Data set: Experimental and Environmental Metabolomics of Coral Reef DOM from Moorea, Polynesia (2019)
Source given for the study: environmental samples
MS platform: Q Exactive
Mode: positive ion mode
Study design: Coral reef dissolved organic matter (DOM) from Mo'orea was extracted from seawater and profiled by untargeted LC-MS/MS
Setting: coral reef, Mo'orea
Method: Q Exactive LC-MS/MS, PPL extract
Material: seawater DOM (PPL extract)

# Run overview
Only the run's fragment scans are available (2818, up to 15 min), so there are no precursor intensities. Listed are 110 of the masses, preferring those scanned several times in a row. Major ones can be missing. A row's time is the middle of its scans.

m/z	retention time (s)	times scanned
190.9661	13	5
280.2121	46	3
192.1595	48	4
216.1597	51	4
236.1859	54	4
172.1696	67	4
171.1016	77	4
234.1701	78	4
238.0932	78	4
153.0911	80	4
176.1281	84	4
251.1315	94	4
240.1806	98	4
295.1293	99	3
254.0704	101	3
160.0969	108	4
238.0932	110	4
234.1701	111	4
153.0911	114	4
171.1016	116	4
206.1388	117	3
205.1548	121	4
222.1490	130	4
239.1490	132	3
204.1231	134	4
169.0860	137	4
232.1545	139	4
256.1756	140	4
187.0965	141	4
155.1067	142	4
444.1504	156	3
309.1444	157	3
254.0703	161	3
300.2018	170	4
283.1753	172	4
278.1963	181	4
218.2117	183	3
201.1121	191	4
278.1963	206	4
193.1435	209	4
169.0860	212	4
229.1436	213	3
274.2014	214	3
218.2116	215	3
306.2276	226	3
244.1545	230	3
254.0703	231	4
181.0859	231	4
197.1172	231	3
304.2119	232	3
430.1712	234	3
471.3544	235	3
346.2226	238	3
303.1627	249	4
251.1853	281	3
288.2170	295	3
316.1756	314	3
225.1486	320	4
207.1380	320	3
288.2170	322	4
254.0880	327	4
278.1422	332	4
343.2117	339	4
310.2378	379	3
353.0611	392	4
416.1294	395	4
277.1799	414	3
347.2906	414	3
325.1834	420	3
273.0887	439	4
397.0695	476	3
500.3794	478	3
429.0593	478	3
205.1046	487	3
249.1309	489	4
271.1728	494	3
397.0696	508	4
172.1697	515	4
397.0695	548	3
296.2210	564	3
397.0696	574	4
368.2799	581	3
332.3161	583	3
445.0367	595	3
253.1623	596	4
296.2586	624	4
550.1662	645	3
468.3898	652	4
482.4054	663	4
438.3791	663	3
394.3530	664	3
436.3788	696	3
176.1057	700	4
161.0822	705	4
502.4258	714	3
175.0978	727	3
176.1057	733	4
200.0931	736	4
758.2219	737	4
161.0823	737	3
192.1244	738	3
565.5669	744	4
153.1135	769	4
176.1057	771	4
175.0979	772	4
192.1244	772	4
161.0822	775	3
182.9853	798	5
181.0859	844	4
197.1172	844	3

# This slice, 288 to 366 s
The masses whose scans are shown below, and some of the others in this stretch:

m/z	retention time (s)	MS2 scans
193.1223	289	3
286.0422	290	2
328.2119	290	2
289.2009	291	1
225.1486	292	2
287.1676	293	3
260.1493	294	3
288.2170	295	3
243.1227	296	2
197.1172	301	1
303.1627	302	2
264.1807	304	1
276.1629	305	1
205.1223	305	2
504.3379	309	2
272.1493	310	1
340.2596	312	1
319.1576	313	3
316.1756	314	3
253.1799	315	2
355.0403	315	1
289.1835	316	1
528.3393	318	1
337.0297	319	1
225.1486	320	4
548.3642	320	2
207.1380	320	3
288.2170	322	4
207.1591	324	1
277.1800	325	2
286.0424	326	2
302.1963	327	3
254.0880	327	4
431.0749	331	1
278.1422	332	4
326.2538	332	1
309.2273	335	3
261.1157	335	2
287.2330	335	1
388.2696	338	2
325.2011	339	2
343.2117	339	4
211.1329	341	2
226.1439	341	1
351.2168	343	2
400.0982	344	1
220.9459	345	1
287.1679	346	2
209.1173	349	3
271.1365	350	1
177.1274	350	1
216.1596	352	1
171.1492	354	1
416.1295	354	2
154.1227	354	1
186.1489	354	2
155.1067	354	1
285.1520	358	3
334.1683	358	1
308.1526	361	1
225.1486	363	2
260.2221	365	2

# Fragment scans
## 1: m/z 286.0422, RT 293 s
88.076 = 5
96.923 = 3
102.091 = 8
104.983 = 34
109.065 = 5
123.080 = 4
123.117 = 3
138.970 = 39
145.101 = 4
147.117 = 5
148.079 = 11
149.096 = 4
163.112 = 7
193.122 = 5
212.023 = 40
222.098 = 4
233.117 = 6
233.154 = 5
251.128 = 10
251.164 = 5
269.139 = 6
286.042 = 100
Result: Formula: undetermined. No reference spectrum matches.

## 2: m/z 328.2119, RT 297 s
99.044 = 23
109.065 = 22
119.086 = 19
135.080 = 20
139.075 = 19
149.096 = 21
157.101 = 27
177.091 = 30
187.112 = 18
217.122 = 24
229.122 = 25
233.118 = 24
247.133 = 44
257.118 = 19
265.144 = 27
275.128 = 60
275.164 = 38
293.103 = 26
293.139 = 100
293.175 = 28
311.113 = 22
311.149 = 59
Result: Ion formula probably C17H30NO5+. Confidence 0.67.
Peak formulas, by exact mass:
  99.044 C5H7O2+
  109.065 C7H9O+
  119.086 C9H11+
  135.080 C9H11O+
  139.075 C8H11O2+
  149.096 C10H13O+
  157.101 C12H13+
  177.091 C11H13O2+
  217.122 C14H17O2+
  229.122 C15H17O2+
  233.118 C14H17O3+
  247.133 C15H19O3+
  265.144 C15H21O4+
  275.164 C17H23O3+ loss of 2 H2O + NH3
  293.175 C17H25O4+ loss of H2O + NH3

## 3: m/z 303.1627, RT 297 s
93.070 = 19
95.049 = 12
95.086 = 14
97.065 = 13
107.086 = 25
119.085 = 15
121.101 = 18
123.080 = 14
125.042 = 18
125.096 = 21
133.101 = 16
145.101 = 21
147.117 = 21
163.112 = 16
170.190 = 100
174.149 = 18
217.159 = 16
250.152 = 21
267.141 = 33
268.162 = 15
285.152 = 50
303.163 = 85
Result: Losses from the precursor: H2O to 285.152, 2 H2O to 267.141. Fragments with one fitting formula: 147.117 C11H15+, 145.101 C11H13+, 133.101 C10H13+, 125.096 C8H13O+, 119.085 C9H11+, 107.086 C8H11+, 97.065 C6H9O+, 95.086 C7H11+, 95.049 C6H7O+, 93.070 C7H9+. Formula: undetermined. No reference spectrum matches.

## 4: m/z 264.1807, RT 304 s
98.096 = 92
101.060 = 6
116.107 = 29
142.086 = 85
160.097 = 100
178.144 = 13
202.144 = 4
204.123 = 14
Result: Ion C12H26NO5+, likely [M+H]+ of C12H25NO5; structure open. Confidence 0.74.
Peak formulas, by exact mass:
  98.096 C6H12N+
  101.060 C5H9O2+
  116.107 C6H14NO+
  142.086 C7H12NO2+
  160.097 C7H14NO3+
  178.144 C8H20NO3+ loss of C4H6O2
  204.123 C9H18NO4+ loss of C3H8O

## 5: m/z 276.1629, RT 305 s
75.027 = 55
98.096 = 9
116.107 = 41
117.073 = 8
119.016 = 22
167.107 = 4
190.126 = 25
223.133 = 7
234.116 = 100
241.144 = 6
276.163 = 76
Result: Losses from the precursor: C3H6 to 234.116. Tentative formulas, best first: C13H26NO3S+ 0.85. The first would be C13H25NO3S as [M+H]+. Assuming C13H26NO3S+: fragments: 234.116 C10H20NO3S+, 190.126 C9H20NOS+, 167.107 C10H15O2+, 119.016 C4H7O2S+, 117.073 C6H13S+, 116.107 C6H14NO+, 98.096 C6H12N+, 75.027 C3H7S+. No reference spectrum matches.

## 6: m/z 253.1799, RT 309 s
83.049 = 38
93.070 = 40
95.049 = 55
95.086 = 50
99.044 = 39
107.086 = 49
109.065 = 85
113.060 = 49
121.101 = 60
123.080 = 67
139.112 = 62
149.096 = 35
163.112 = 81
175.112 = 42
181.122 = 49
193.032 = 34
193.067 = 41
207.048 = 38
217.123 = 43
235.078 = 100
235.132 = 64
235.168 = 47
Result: Ion C15H25O3+, likely [M+H]+ of C15H24O3; structure open. Confidence 0.92.
Peak formulas, by exact mass:
  83.049 C5H7O+
  93.070 C7H9+
  95.049 C6H7O+
  95.086 C7H11+
  99.044 C5H7O2+
  107.086 C8H11+
  109.065 C7H9O+
  113.060 C6H9O2+
  139.112 C9H15O+
  149.096 C10H13O+
  163.112 C11H15O+ loss of C4H10O2
  175.112 C12H15O+
  181.122 C11H17O2+ loss of C4H8O
Chance of each structure for C15H24O3 [M+H]+:
  4% Walleminone, C=C1CC(O)C(O)C(C)C(=O)CC2C1CC2(C)C
  4% CC(C=CC1(O)C(C)CC(=O)CC1(C)C)=CCO
  4% CC(C=CC12OC(CC1(C)C)CC2(C)O)=CCO
  88% none of these

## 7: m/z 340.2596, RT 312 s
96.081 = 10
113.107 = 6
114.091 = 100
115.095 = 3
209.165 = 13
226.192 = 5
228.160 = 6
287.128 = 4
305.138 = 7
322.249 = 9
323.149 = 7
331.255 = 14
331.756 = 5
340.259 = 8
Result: Ion C18H34N3O3+, likely [M+H]+ of C18H33N3O3; structure open. Confidence 0.89.
Peak formulas, by exact mass:
  96.081 C6H10N+
  113.107 C6H13N2+
  114.091 C6H12NO+
  209.165 C12H21N2O+
  226.192 C12H24N3O+
  228.160 C12H22NO3+
  322.249 C18H32N3O2+ loss of H2O
  340.259 precursor
Chance of each structure for C18H33N3O3 [M+H]+:
  25% O=C1CCCCCNC(=O)CCCCCNC(=O)CCCCCN1
  75% none of these

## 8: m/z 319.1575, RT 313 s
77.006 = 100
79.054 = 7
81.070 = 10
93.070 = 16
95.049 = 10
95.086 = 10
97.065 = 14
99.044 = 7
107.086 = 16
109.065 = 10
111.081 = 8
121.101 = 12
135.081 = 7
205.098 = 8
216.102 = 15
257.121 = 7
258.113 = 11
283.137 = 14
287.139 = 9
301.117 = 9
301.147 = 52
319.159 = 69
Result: Ion formula probably C15H27O5S+. Another ion of the same compound would help confirm this. Confidence 0.72.
Peak formulas, by exact mass:
  77.006 C2H5OS+
  79.054 C6H7+
  81.070 C6H9+
  93.070 C7H9+
  95.049 C6H7O+
  95.086 C7H11+
  97.065 C6H9O+
  99.044 C5H7O2+
  107.086 C8H11+
  109.065 C7H9O+
  111.081 C7H11O+
  135.081 C9H11O+
  257.121 C13H21O3S+ loss of C2H6O2
  283.137 C15H23O3S+ loss of 2 H2O
  301.147 C15H25O4S+ loss of H2O
  319.159 precursor

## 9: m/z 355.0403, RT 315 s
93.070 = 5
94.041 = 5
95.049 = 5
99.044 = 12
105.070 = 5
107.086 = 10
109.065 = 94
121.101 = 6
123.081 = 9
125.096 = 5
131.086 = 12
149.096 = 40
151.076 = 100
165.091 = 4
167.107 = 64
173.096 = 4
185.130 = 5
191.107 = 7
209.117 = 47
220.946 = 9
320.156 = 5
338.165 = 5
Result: Fragments with one fitting formula: 151.076 C9H11O2+, 149.096 C10H13O+, 131.086 C10H11+, 125.096 C8H13O+, 109.065 C7H9O+, 107.086 C8H11+, 99.044 C5H7O2+. Tentative formulas, best first: C13H16BrN4O3+ 0.21; C16H16ClO5S+ 0.11. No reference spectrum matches.

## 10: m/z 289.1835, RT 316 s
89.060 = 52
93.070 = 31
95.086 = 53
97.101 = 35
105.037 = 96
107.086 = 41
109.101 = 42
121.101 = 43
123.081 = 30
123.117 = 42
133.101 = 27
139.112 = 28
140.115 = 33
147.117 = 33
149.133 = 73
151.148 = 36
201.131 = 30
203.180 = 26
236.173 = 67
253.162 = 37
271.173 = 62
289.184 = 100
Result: Ion C15H29O3S+, likely [M+H]+ of C15H28O3S; structure open. A better scan would help confirm this. Confidence 0.72.
Peak formulas, by exact mass:
  93.070 C7H9+
  95.086 C7H11+
  97.101 C7H13+
  105.037 C4H9OS+
  107.086 C8H11+
  109.101 C8H13+
  123.117 C9H15+
  133.101 C10H13+
  139.112 C9H15O+
  147.117 C11H15+
  149.133 C11H17+
  151.148 C11H19+
  201.131 C11H21OS+ loss of C4H8O2
  203.180 C15H23+
  253.162 C15H25OS+ loss of 2 H2O
  271.173 C15H27O2S+ loss of H2O
  289.184 precursor

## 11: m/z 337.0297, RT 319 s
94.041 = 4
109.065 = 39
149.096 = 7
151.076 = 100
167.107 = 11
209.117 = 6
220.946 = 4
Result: Fragments with one fitting formula: 109.065 C7H9O+. Tentative formulas, best first: C13H14BrN4O2+ 0.36; C16H14ClO4S+ 0.09. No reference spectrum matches.

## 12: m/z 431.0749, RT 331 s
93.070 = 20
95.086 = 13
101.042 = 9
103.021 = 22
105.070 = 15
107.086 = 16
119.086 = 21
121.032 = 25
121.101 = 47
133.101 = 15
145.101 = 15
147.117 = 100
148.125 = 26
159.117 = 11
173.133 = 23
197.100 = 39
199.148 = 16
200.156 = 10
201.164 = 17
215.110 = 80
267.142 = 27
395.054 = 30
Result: Losses from the precursor: 2 H2O to 395.054. Fragments with one fitting formula: 173.133 C13H17+, 159.117 C12H15+, 147.117 C11H15+, 145.101 C11H13+, 133.101 C10H13+, 119.086 C9H11+, 107.086 C8H11+, 105.070 C8H9+, 95.086 C7H11+, 93.070 C7H9+. Tentative formulas, best first: C16H19N2O10S+ 0.15. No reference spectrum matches.

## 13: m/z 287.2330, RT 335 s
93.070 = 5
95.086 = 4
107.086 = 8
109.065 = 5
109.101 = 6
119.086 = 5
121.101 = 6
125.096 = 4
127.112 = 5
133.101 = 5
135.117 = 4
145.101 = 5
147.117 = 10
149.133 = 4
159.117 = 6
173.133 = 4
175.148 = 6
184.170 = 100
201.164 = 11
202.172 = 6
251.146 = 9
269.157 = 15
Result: [M+H]+ of C15H30N2O3; a weak lead is carboxymethyl-dimethyl-[3-(octanoylamino)propyl]azanium, CCCCCCCC(=O)NCCC[N+](C)(C)CC(=O)[O-] or something close to it. Confidence 0.51.
Peak formulas, by exact mass:
  93.070 C7H9+
  107.086 C8H11+
  109.065 C7H9O+
  109.101 C8H13+
  119.086 C9H11+
  125.096 C8H13O+
  127.112 C8H15O+
  133.101 C10H13+
  145.101 C11H13+
  147.117 C11H15+
  149.133 C11H17+
  159.117 C12H15+
  173.133 C13H17+
  175.148 C13H19+
  184.170 C11H22NO+
Chance of each structure for C15H30N2O3 [M+H]+:
  29% carboxymethyl-dimethyl-[3-(octanoylamino)propyl]azanium, CCCCCCCC(=O)NCCC[N+](C)(C)CC(=O)[O-]
  71% none of these

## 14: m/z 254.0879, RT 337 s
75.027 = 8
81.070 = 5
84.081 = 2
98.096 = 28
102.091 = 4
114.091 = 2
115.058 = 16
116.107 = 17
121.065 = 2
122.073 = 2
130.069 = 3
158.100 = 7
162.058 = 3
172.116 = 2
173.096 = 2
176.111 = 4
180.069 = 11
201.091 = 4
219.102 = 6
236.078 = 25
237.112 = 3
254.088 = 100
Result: Losses from the precursor: H2O to 236.078. Tentative formulas, best first: C9H20NO3S2+ 0.29. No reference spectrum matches.

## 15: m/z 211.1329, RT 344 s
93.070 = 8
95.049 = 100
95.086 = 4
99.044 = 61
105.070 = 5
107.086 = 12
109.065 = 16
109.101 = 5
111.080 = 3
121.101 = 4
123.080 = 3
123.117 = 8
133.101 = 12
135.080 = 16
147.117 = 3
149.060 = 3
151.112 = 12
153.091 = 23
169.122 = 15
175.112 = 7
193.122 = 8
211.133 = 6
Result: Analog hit: Dihydrojasmonic Acid | CCCCCC1C(=O)CCC1CC(=O)O | [M+H-H2O]+ | delta +15.9949 | +O. 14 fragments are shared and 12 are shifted. Ion formula C12H19O3+. The formula is firmer than the structure.
Peak formulas, by exact mass:
  93.070 C7H9+
  95.049 C6H7O+
  95.086 C7H11+
  99.044 C5H7O2+
  105.070 C8H9+
  107.086 C8H11+
  109.065 C7H9O+
  109.101 C8H13+
  111.080 C7H11O+
  133.101 C10H13+ loss of C2H6O3
  135.080 C9H11O+ loss of C3H8O2
  151.112 C10H15O+ loss of C2H4O2
  153.091 C9H13O2+ loss of C3H6O
  169.122 C10H17O2+ loss of C2H2O
  175.112 C12H15O+ loss of 2 H2O
  193.122 C12H17O2+ loss of H2O
  211.133 precursor

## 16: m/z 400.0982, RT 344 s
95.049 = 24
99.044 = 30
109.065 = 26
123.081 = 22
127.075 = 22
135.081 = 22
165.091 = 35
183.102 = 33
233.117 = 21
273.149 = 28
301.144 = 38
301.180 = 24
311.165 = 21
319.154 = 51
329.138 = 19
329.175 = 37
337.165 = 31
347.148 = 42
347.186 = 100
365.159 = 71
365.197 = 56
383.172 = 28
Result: Fragments with one fitting formula: 165.091 C10H13O2+, 135.081 C9H11O+, 127.075 C7H11O2+, 109.065 C7H9O+, 99.044 C5H7O2+, 95.049 C6H7O+. Formula: undetermined. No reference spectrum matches.

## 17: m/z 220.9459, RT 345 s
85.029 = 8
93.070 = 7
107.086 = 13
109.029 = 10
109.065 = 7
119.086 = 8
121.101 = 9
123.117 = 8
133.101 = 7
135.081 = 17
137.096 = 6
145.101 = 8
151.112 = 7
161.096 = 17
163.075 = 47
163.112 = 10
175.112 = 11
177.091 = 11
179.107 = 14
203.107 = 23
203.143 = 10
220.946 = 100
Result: Formula: undetermined. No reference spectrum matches.

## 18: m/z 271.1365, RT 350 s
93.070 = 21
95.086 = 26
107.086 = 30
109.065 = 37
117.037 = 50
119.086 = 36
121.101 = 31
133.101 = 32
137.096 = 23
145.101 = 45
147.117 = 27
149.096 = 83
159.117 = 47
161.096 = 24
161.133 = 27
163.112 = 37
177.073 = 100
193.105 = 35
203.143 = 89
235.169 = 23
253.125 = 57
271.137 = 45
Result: Precursor ion composition C14H23O3S+; no structure assigned.
Peak formulas, by exact mass:
  93.070 C7H9+
  95.086 C7H11+
  107.086 C8H11+
  109.065 C7H9O+
  117.037 C5H9OS+
  119.086 C9H11+
  133.101 C10H13+
  137.096 C9H13O+
  145.101 C11H13+
  147.117 C11H15+
  149.096 C10H13O+
  159.117 C12H15+
  161.096 C11H13O+
  161.133 C12H17+
  163.112 C11H15O+
  177.073 C11H13S+
  193.105 C12H17S+ loss of C2H6O3
  203.143 C14H19O+
  253.125 C14H21O2S+ loss of H2O
  271.137 precursor

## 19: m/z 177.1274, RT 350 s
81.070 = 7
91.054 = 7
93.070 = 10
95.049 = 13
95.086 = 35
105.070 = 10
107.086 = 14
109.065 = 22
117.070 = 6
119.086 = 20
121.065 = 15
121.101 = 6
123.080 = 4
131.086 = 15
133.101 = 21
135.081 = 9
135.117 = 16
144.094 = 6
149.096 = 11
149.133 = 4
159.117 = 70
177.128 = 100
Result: Composition C12H17O+; not identified further. Confidence 1.00.
Peak formulas, by exact mass:
  81.070 C6H9+ loss of C6H8O
  91.054 C7H7+ loss of C5H10O
  93.070 C7H9+ loss of C5H8O
  95.049 C6H7O+ loss of C6H10
  95.086 C7H11+ loss of C5H6O
  105.070 C8H9+ loss of C4H8O
  107.086 C8H11+ loss of C4H6O
  109.065 C7H9O+ loss of C5H8
  117.070 C9H9+ loss of C3H8O
  119.086 C9H11+ loss of C3H6O
  121.065 C8H9O+ loss of C4H8
  131.086 C10H11+ loss of C2H6O
  133.101 C10H13+ loss of C2H4O
  135.081 C9H11O+ loss of C3H6
  135.117 C10H15+ loss of C2H2O
  149.096 C10H13O+ loss of C2H4
  149.133 C11H17+ loss of CO
  159.117 C12H15+ loss of H2O
  177.128 precursor

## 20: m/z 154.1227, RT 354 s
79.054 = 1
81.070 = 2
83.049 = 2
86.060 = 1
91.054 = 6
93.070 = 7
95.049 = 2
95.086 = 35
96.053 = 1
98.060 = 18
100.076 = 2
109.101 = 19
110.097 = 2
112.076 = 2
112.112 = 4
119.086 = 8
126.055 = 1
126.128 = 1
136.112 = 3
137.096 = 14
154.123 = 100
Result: Composition C9H16NO+; not identified further. Confidence 1.00.
Peak formulas, by exact mass:
  81.070 C6H9+ loss of C3H7NO
  83.049 C5H7O+ loss of C4H9N
  91.054 C7H7+
  93.070 C7H9+ loss of C2H7NO
  95.049 C6H7O+ loss of C3H9N
  95.086 C7H11+ loss of C2H5NO
  98.060 C5H8NO+ loss of C4H8
  100.076 C5H10NO+ loss of C4H6
  109.101 C8H13+ loss of CH3NO
  110.097 C7H12N+ loss of C2H4O
  112.076 C6H10NO+ loss of C3H6
  112.112 C7H14N+ loss of C2H2O
  119.086 C9H11+ loss of H2O + NH3
  136.112 C9H14N+ loss of H2O
  137.096 C9H13O+ loss of NH3
  154.123 precursor

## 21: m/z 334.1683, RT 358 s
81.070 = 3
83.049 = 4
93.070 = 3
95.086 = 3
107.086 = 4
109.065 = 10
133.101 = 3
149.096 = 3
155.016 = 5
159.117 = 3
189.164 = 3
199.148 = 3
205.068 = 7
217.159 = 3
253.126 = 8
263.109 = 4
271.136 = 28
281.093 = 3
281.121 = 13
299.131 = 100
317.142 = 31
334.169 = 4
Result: Ion C15H28NO5S+, likely [M+NH4]+ of C15H24O5S; structure open. Confidence 0.97.
Peak formulas, by exact mass:
  109.065 C7H9O+
  155.016 C7H7O2S+
  205.068 C12H13OS+
  253.126 C14H21O2S+
  271.136 C14H23O3S+ loss of CH5NO2
  281.121 C15H21O3S+ loss of 2 H2O + NH3
  299.131 C15H23O4S+ loss of H2O + NH3
  317.142 C15H25O5S+ loss of NH3
  334.169 precursor

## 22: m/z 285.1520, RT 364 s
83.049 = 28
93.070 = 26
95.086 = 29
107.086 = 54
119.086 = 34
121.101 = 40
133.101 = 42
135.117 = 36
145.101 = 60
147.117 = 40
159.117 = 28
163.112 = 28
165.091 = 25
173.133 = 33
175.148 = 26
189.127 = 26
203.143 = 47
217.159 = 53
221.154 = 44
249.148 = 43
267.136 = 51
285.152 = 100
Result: Ion formula probably C15H25O3S+. Confidence 0.76.
Peak formulas, by exact mass:
  83.049 C5H7O+
  93.070 C7H9+
  95.086 C7H11+
  107.086 C8H11+
  119.086 C9H11+
  133.101 C10H13+
  135.117 C10H15+
  145.101 C11H13+
  147.117 C11H15+
  159.117 C12H15+
  163.112 C11H15O+
  165.091 C10H13O2+
  173.133 C13H17+
  175.148 C13H19+
  189.127 C13H17O+
  203.143 C14H19O+
  217.159 C15H21O+
  221.154 C14H21O2+ loss of CH4OS
  249.148 C15H21O3+
  285.152 precursor

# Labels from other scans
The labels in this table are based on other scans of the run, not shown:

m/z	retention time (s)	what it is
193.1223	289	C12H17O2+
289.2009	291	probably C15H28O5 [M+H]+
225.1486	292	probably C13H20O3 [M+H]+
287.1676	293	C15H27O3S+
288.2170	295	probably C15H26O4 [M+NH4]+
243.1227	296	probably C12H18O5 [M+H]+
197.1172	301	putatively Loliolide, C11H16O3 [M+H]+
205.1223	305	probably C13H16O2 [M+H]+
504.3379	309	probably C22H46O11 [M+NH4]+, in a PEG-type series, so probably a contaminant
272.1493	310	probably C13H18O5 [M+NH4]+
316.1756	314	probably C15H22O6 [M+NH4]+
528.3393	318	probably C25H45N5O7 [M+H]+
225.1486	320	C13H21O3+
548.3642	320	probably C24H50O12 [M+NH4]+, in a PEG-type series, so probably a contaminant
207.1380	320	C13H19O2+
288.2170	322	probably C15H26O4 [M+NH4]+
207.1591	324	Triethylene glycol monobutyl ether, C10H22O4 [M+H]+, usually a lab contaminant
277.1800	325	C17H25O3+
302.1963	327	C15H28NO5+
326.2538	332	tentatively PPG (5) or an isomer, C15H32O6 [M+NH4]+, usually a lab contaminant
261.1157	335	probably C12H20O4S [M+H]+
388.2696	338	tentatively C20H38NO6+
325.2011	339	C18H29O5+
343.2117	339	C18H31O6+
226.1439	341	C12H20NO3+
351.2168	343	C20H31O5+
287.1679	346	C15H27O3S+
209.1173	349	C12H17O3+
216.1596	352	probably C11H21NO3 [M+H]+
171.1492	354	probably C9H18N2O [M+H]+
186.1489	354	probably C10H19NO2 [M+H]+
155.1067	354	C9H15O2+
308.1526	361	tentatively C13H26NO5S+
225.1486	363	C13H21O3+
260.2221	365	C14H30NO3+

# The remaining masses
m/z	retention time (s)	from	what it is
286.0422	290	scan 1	unassigned
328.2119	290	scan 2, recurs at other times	tentatively C17H30NO5+ (perhaps background, or a peak's tail)
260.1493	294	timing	probably [M+NH4]+ of the molecule that gives 243.1227 (C12H18O5)
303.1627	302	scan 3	unassigned
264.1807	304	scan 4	probably C12H25NO5 [M+H]+
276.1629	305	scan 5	unassigned
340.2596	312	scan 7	probably C18H33N3O3 [M+H]+
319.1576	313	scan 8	tentatively C15H27O5S+
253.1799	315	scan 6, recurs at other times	probably C15H24O3 [M+H]+ (perhaps background, or a peak's tail)
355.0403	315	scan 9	unassigned
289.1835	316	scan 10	probably C15H28O3S [M+H]+
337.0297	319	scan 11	unassigned
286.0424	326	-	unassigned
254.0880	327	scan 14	unassigned
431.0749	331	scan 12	unassigned
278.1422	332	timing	probably [M+NH4]+ of the molecule that gives 261.1157 (C12H20O4S)
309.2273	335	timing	probably [M+H]+ of the molecule that gives 326.2538 (tentatively PPG (5) or an isomer), usually a lab contaminant
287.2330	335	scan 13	tentatively carboxymethyl-dimethyl-[3-(octanoylamino)propyl]azanium or an isomer, C15H30N2O3 [M+H]+, usually a lab contaminant
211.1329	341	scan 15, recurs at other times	C12H19O3+ (perhaps background, or a peak's tail)
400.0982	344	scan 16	unassigned
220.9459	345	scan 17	unassigned
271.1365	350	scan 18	C14H23O3S+
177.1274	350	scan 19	C12H17O+
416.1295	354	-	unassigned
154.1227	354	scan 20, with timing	probably [M+H-NH3]+ of the molecule that gives 171.1492 (C9H18N2O)
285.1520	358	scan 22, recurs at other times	tentatively C15H25O3S+ (perhaps background, or a peak's tail)
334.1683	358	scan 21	probably C15H24O5S [M+NH4]+

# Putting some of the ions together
- At 296 s, 2 masses probably come from one molecule, C12H18O5: 243.1227 [M+H]+ and 260.1493 [M+NH4]+.
- At 332 s, 2 masses probably come from one molecule, tentatively PPG (5) or an isomer (C15H32O6), usually a lab contaminant: 326.2538 [M+NH4]+ and 309.2273 [M+H]+.
- At 335 s, 2 masses probably come from one molecule, C12H20O4S: 261.1157 [M+H]+ and 278.1422 [M+NH4]+.
- At 354 s, 2 masses probably come from one molecule, C9H18N2O: 171.1492 [M+H]+ and 154.1227 [M+H-NH3]+.